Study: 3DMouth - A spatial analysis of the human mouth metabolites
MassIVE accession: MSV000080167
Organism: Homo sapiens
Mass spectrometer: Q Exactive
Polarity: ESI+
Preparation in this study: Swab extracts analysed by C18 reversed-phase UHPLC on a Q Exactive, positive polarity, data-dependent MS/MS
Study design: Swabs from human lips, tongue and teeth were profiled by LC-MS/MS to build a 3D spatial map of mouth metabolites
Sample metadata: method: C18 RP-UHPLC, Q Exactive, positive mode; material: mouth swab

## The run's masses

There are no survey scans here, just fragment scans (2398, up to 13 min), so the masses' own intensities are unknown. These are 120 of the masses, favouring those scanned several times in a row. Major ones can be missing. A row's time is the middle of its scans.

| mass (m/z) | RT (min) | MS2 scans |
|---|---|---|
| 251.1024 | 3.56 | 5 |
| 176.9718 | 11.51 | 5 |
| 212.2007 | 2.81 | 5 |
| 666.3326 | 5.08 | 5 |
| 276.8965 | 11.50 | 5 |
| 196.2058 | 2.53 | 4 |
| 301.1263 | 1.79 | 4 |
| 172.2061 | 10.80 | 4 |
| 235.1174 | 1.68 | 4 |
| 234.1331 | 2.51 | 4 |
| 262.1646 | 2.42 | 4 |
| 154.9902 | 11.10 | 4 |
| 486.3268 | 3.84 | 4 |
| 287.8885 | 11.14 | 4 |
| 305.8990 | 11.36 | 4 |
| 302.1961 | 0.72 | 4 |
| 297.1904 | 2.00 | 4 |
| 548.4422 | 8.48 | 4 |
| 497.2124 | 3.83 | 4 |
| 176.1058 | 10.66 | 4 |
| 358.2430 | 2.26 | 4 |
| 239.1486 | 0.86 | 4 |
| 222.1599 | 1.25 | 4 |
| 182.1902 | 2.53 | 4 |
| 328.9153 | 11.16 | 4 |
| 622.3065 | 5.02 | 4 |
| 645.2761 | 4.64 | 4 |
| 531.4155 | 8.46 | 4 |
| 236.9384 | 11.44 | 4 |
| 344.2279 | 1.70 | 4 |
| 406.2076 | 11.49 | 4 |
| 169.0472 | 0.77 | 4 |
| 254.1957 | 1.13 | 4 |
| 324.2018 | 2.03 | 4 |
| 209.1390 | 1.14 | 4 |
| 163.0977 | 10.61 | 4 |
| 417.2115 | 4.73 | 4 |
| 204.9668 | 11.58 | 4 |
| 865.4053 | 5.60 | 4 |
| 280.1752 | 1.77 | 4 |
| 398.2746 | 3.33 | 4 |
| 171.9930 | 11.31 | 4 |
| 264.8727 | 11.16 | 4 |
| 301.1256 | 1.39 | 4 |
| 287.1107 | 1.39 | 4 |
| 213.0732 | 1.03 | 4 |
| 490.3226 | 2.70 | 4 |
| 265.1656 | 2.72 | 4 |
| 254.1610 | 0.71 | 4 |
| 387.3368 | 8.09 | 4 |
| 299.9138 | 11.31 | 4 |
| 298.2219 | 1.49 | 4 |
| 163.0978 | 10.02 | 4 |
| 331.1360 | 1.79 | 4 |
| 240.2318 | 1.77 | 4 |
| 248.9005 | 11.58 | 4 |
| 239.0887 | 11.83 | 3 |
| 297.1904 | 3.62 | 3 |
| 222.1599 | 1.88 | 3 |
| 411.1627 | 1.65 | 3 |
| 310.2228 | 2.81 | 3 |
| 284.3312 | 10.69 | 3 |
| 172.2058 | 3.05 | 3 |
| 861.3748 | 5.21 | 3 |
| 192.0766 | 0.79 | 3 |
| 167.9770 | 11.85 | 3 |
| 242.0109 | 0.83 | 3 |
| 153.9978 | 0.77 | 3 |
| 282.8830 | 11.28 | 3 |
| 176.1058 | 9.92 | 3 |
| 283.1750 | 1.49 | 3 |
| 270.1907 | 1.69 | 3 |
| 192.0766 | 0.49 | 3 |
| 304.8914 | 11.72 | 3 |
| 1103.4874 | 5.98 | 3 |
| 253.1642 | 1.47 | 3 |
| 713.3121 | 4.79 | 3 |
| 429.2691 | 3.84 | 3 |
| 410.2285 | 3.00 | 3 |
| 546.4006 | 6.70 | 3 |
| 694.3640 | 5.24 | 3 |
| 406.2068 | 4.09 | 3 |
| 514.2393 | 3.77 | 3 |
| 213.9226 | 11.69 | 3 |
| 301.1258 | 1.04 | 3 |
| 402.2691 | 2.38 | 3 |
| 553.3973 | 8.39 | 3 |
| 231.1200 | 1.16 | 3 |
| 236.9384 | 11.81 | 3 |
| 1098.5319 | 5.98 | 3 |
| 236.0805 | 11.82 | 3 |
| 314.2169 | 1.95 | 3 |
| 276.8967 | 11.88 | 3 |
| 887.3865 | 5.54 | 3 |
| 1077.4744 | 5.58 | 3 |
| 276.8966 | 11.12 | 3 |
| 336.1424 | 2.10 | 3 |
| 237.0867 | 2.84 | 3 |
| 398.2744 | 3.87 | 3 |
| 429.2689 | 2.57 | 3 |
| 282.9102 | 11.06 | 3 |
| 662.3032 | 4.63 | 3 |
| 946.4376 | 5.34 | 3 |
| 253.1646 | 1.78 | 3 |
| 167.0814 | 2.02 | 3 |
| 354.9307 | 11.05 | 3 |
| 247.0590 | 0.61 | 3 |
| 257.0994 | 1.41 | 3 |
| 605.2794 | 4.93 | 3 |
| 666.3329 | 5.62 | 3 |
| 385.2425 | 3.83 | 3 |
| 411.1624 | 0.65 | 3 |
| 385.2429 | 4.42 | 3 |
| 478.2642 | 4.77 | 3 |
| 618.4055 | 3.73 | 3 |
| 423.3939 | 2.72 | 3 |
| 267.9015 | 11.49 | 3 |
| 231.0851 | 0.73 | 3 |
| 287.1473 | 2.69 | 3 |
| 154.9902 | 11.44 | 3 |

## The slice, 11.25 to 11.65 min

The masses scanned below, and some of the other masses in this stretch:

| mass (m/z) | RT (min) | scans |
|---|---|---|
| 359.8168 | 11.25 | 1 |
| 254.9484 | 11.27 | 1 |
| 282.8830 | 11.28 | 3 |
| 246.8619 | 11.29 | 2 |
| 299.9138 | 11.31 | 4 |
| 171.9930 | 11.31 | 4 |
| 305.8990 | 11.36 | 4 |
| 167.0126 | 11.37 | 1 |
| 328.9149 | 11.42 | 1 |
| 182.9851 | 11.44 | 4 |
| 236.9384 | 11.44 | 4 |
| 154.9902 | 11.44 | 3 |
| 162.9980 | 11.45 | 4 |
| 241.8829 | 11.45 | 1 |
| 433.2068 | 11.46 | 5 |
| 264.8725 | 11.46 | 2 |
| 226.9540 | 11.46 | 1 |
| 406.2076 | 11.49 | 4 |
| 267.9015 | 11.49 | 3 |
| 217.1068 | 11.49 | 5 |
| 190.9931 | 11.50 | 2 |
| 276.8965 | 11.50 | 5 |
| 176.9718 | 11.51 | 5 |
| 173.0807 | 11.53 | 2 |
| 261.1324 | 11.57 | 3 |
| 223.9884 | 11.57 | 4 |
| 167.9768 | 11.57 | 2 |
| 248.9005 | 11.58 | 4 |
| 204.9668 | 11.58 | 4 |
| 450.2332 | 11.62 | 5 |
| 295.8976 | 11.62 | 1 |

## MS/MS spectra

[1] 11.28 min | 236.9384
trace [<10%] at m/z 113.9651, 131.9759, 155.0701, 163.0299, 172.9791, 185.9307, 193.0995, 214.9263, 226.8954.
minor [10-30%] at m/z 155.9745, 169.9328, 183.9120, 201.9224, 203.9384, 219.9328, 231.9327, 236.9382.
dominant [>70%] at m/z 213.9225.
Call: Likely inorganic or metal-containing ion. Estimated probability 0.80.

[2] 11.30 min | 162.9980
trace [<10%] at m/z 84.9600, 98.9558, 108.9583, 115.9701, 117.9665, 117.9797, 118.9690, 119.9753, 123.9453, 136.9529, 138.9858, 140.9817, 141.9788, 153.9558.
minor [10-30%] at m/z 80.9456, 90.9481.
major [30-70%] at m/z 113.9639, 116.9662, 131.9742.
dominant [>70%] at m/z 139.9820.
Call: Likely inorganic or metal-containing ion. Estimated probability 0.80.

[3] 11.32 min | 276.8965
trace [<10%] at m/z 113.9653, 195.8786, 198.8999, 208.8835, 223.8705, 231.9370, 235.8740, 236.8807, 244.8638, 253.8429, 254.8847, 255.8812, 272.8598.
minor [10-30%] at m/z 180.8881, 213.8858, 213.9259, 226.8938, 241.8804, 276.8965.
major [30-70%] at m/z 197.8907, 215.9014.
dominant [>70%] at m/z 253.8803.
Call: Likely inorganic or metal-containing ion. Estimated probability 0.80.

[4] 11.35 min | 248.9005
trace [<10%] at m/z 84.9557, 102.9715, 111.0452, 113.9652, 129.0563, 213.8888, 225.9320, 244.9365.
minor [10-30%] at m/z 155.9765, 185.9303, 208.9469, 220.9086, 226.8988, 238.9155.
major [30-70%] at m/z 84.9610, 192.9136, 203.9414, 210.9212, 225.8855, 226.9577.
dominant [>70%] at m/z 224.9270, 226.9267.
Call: Likely inorganic or metal-containing ion. Estimated probability 0.80.

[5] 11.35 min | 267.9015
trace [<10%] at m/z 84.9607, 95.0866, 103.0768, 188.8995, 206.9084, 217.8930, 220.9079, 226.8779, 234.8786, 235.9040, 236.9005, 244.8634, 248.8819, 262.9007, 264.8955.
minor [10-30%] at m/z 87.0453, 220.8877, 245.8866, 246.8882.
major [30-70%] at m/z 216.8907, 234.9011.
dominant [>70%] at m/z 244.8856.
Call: Likely inorganic or metal-containing ion. Estimated probability 0.80.

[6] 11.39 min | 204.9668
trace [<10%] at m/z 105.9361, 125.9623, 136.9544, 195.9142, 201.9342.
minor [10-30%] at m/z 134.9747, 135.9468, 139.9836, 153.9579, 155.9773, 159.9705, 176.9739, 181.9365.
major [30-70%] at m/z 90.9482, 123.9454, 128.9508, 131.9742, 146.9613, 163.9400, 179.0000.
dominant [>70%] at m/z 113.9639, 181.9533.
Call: Likely inorganic or metal-containing ion. Estimated probability 0.80.

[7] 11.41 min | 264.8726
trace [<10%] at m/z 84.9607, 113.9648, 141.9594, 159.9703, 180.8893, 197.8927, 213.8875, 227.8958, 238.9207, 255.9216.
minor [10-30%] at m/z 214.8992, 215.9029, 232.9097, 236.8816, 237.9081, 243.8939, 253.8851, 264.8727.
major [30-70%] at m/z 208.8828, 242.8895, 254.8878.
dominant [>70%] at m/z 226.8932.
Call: Likely inorganic or metal-containing ion. Estimated probability 0.80.

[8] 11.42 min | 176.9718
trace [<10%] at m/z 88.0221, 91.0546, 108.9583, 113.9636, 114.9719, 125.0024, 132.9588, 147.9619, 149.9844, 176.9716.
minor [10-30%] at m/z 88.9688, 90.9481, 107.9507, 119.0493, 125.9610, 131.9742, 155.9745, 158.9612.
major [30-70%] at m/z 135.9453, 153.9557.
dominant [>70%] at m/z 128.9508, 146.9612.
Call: Likely inorganic or metal-containing ion. Estimated probability 0.80.

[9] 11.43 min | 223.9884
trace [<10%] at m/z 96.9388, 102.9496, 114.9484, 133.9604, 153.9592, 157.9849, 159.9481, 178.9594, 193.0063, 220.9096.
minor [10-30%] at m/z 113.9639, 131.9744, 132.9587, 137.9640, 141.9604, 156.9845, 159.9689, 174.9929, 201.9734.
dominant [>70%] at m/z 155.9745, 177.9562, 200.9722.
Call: Likely inorganic or metal-containing ion. Estimated probability 0.80.

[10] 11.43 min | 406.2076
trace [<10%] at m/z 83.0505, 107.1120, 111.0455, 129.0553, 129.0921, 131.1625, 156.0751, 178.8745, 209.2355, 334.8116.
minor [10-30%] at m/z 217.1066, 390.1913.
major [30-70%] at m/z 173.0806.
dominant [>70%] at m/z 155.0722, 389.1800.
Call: Tentatively 1,4,7,14,17-pentaoxacyclotricosane-8,13,18,23-tetrone, O=C1CCCCC(=O)OCCOC(=O)CCCCC(=O)OCCOCCO1 or a related isomer (C18H28O9, [M+NH4]+). Estimated probability 0.52. Class: Carboxylic acids and derivatives.
Candidates for C18H28O9 [M+NH4]+, with the chance of each: 1,4,7,14,17-pentaoxacyclotricosane-8,13,18,23-tetrone, O=C1CCCCC(=O)OCCOC(=O)CCCCC(=O)OCCOCCO1 (0.48); something else (0.52)
Fragment ions: m/z 111.0455 C6H7O2+; m/z 129.0553 C6H9O3+; m/z 129.0921 C7H13O2+; m/z 217.1066 C10H17O5+; m/z 389.1800 C18H29O9+ (loss of NH3)

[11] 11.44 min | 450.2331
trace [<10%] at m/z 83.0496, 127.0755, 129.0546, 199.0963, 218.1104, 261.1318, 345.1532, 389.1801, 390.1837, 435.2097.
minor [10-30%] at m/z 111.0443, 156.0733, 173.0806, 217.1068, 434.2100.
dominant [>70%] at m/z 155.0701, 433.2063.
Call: [M+NH4]+ of C20H32O10, probably 1,4,7,14,17,20-hexaoxacyclohexacosane-8,13,21,26-tetrone, O=C1CCCCC(=O)OCCOCCOC(=O)CCCCC(=O)OCCOCCO1. Estimated probability 0.74. Class: Carboxylic acids and derivatives.
Candidates for C20H32O10 [M+NH4]+, with the chance of each: 1,4,7,14,17,20-hexaoxacyclohexacosane-8,13,21,26-tetrone, O=C1CCCCC(=O)OCCOCCOC(=O)CCCCC(=O)OCCOCCO1 (0.74); something else (0.26)
Fragment ions: m/z 83.0496 C5H7O+; m/z 111.0443 C6H7O2+; m/z 217.1068 C10H17O5+; m/z 389.1801 C18H29O9+ (loss of C2H7NO); m/z 433.2063 C20H33O10+ (loss of NH3)

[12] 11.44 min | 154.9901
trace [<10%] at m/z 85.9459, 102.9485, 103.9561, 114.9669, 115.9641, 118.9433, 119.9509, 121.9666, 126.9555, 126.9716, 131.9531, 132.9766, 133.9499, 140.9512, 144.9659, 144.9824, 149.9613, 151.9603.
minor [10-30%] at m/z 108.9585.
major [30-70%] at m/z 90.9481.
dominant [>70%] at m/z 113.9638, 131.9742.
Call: Likely inorganic or metal-containing ion. Estimated probability 0.80.

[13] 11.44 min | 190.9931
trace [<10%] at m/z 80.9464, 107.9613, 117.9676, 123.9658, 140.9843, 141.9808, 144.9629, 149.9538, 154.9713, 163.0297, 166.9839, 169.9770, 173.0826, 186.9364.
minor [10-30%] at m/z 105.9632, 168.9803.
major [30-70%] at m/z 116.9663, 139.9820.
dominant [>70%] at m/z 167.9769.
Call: Likely inorganic or metal-containing ion. Estimated probability 0.80.

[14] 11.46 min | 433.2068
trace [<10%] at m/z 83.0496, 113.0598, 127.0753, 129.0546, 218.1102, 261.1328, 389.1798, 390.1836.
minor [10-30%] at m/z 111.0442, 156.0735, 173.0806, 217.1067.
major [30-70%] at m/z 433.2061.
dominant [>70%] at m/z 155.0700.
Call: Tentatively 1,4,7,14,17,20-hexaoxacyclohexacosane-8,13,21,26-tetrone, O=C1CCCCC(=O)OCCOCCOC(=O)CCCCC(=O)OCCOCCO1 (C20H32O10, [M+H]+). Estimated probability 0.67.
Candidates for C20H32O10 [M+H]+, with the chance of each: 1,4,7,14,17,20-hexaoxacyclohexacosane-8,13,21,26-tetrone, O=C1CCCCC(=O)OCCOCCOC(=O)CCCCC(=O)OCCOCCO1 (0.67); something else (0.33)
Fragment ions: m/z 83.0496 C5H7O+; m/z 111.0442 C6H7O2+; m/z 127.0753 C7H11O2+; m/z 129.0546 C6H9O3+; m/z 217.1067 C10H17O5+; m/z 389.1798 C18H29O9+ (loss of C2H4O); m/z 433.2061 C20H33O10+ (precursor)

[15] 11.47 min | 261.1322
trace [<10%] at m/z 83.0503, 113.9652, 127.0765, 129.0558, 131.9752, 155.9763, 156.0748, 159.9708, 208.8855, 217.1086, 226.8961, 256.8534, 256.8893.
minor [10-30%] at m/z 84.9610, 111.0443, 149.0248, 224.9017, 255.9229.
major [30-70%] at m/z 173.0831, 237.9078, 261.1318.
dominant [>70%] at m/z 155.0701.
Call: Probably not a sample metabolite as such: magnesium adduct ion, MgC12H19N3O2+. Estimated probability 0.65.

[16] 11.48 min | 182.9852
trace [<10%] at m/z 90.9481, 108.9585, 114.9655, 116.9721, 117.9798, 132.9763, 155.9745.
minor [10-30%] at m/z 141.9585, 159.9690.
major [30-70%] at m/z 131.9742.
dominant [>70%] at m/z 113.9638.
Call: Likely inorganic or metal-containing ion. Estimated probability 0.80.

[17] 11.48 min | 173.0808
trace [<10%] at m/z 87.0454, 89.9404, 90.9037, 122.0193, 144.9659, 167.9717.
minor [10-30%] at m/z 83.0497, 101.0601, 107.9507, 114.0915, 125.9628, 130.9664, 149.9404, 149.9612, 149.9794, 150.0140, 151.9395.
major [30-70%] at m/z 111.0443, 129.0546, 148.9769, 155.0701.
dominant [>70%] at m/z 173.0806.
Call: The ion is C8H13O4+. May be an in-source fragment.

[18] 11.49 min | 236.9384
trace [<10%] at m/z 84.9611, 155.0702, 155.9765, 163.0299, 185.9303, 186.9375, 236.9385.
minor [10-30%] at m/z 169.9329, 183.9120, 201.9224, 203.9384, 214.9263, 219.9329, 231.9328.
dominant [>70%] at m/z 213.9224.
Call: Likely inorganic or metal-containing ion. Estimated probability 0.80.

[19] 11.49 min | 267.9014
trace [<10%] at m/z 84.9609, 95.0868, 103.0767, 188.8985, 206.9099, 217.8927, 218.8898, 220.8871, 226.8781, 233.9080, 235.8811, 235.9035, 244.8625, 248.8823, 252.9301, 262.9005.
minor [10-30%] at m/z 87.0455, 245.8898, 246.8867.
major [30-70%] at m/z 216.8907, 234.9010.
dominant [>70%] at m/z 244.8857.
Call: Likely inorganic or metal-containing ion. Estimated probability 0.80.

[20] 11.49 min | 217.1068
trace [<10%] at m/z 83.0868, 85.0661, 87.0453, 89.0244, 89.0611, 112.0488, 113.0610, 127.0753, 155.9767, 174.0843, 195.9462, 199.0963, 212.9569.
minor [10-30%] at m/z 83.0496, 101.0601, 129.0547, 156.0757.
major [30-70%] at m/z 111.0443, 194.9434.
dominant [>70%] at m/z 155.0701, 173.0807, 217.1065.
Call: Best ion formula, uncertain: C10H17O5+. Estimated probability 0.86.
Fragment ions: m/z 83.0496 C5H7O+; m/z 89.0611 C4H9O2+; m/z 101.0601 C5H9O2+; m/z 111.0443 C6H7O2+; m/z 127.0753 C7H11O2+ (loss of C3H6O3); m/z 129.0547 C6H9O3+ (loss of C4H8O2); m/z 199.0963 C10H15O4+ (loss of H2O); m/z 217.1065 C10H17O5+ (precursor)

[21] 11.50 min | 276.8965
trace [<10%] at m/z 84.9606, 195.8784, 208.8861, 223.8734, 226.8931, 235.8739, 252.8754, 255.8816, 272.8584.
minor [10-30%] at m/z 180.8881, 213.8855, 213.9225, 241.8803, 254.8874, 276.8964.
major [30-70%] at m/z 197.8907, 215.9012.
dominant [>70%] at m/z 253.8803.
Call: Likely inorganic or metal-containing ion. Estimated probability 0.80.

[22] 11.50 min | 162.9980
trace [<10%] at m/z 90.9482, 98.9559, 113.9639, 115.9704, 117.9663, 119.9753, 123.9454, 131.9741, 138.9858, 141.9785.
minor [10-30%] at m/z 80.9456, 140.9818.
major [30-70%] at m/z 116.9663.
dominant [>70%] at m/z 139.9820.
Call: Likely inorganic or metal-containing ion. Estimated probability 0.80.

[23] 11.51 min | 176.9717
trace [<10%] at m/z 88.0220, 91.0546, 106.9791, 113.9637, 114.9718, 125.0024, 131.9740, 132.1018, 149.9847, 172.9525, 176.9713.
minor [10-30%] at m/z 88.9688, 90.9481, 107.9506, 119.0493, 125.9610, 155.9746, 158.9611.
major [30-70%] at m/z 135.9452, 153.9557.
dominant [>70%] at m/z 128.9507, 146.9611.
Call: Likely inorganic or metal-containing ion. Estimated probability 0.80.

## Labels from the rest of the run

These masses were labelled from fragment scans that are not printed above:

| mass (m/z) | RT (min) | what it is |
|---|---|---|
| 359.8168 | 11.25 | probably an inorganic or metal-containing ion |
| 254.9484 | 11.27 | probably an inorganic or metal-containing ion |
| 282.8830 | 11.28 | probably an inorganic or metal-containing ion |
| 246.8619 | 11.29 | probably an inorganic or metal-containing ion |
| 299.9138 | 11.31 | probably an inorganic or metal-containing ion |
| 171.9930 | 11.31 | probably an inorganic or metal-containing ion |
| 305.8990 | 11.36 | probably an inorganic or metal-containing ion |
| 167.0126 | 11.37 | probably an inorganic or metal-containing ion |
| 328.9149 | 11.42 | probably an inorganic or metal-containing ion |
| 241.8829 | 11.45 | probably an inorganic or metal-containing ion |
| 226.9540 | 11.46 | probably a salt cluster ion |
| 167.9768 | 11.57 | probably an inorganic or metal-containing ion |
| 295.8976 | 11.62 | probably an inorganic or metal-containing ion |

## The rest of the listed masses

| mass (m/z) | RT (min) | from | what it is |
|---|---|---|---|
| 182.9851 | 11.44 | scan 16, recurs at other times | probably an inorganic or metal-containing ion (perhaps background, or a peak's tail) |
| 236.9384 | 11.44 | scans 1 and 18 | probably an inorganic or metal-containing ion |
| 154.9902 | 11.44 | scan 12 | probably an inorganic or metal-containing ion |
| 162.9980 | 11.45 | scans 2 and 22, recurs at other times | probably an inorganic or metal-containing ion (perhaps background, or a peak's tail) |
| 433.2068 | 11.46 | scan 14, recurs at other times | tentatively 1,4,7,14,17,20-hexaoxacyclohexacosane-8,13,21,26-tetrone, C20H32O10 [M+H]+, usually a lab contaminant (perhaps background, or a peak's tail) |
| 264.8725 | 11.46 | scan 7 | probably an inorganic or metal-containing ion |
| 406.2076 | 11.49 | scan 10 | tentatively 1,4,7,14,17-pentaoxacyclotricosane-8,13,18,23-tetrone or an isomer, C18H28O9 [M+NH4]+, usually a lab contaminant |
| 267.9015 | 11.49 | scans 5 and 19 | probably an inorganic or metal-containing ion |
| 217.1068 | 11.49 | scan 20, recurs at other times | tentatively C10H17O5+ (perhaps background, or a peak's tail) |
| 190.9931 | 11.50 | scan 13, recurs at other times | probably an inorganic or metal-containing ion (perhaps background, or a peak's tail) |
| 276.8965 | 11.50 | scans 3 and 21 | probably an inorganic or metal-containing ion |
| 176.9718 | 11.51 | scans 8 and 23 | probably an inorganic or metal-containing ion |
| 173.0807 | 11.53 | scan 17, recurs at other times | probably C8H13O4+ (perhaps background, or a peak's tail) |
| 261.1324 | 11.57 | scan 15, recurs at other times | probably a magnesium adduct ion (perhaps background, or a peak's tail) |
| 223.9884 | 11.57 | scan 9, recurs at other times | probably an inorganic or metal-containing ion (perhaps background, or a peak's tail) |
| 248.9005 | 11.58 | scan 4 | probably an inorganic or metal-containing ion |
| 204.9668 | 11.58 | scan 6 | probably an inorganic or metal-containing ion |
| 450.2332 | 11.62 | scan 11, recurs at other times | likely 1,4,7,14,17,20-hexaoxacyclohexacosane-8,13,21,26-tetrone, C20H32O10 [M+NH4]+, usually a lab contaminant (perhaps background, or a peak's tail) |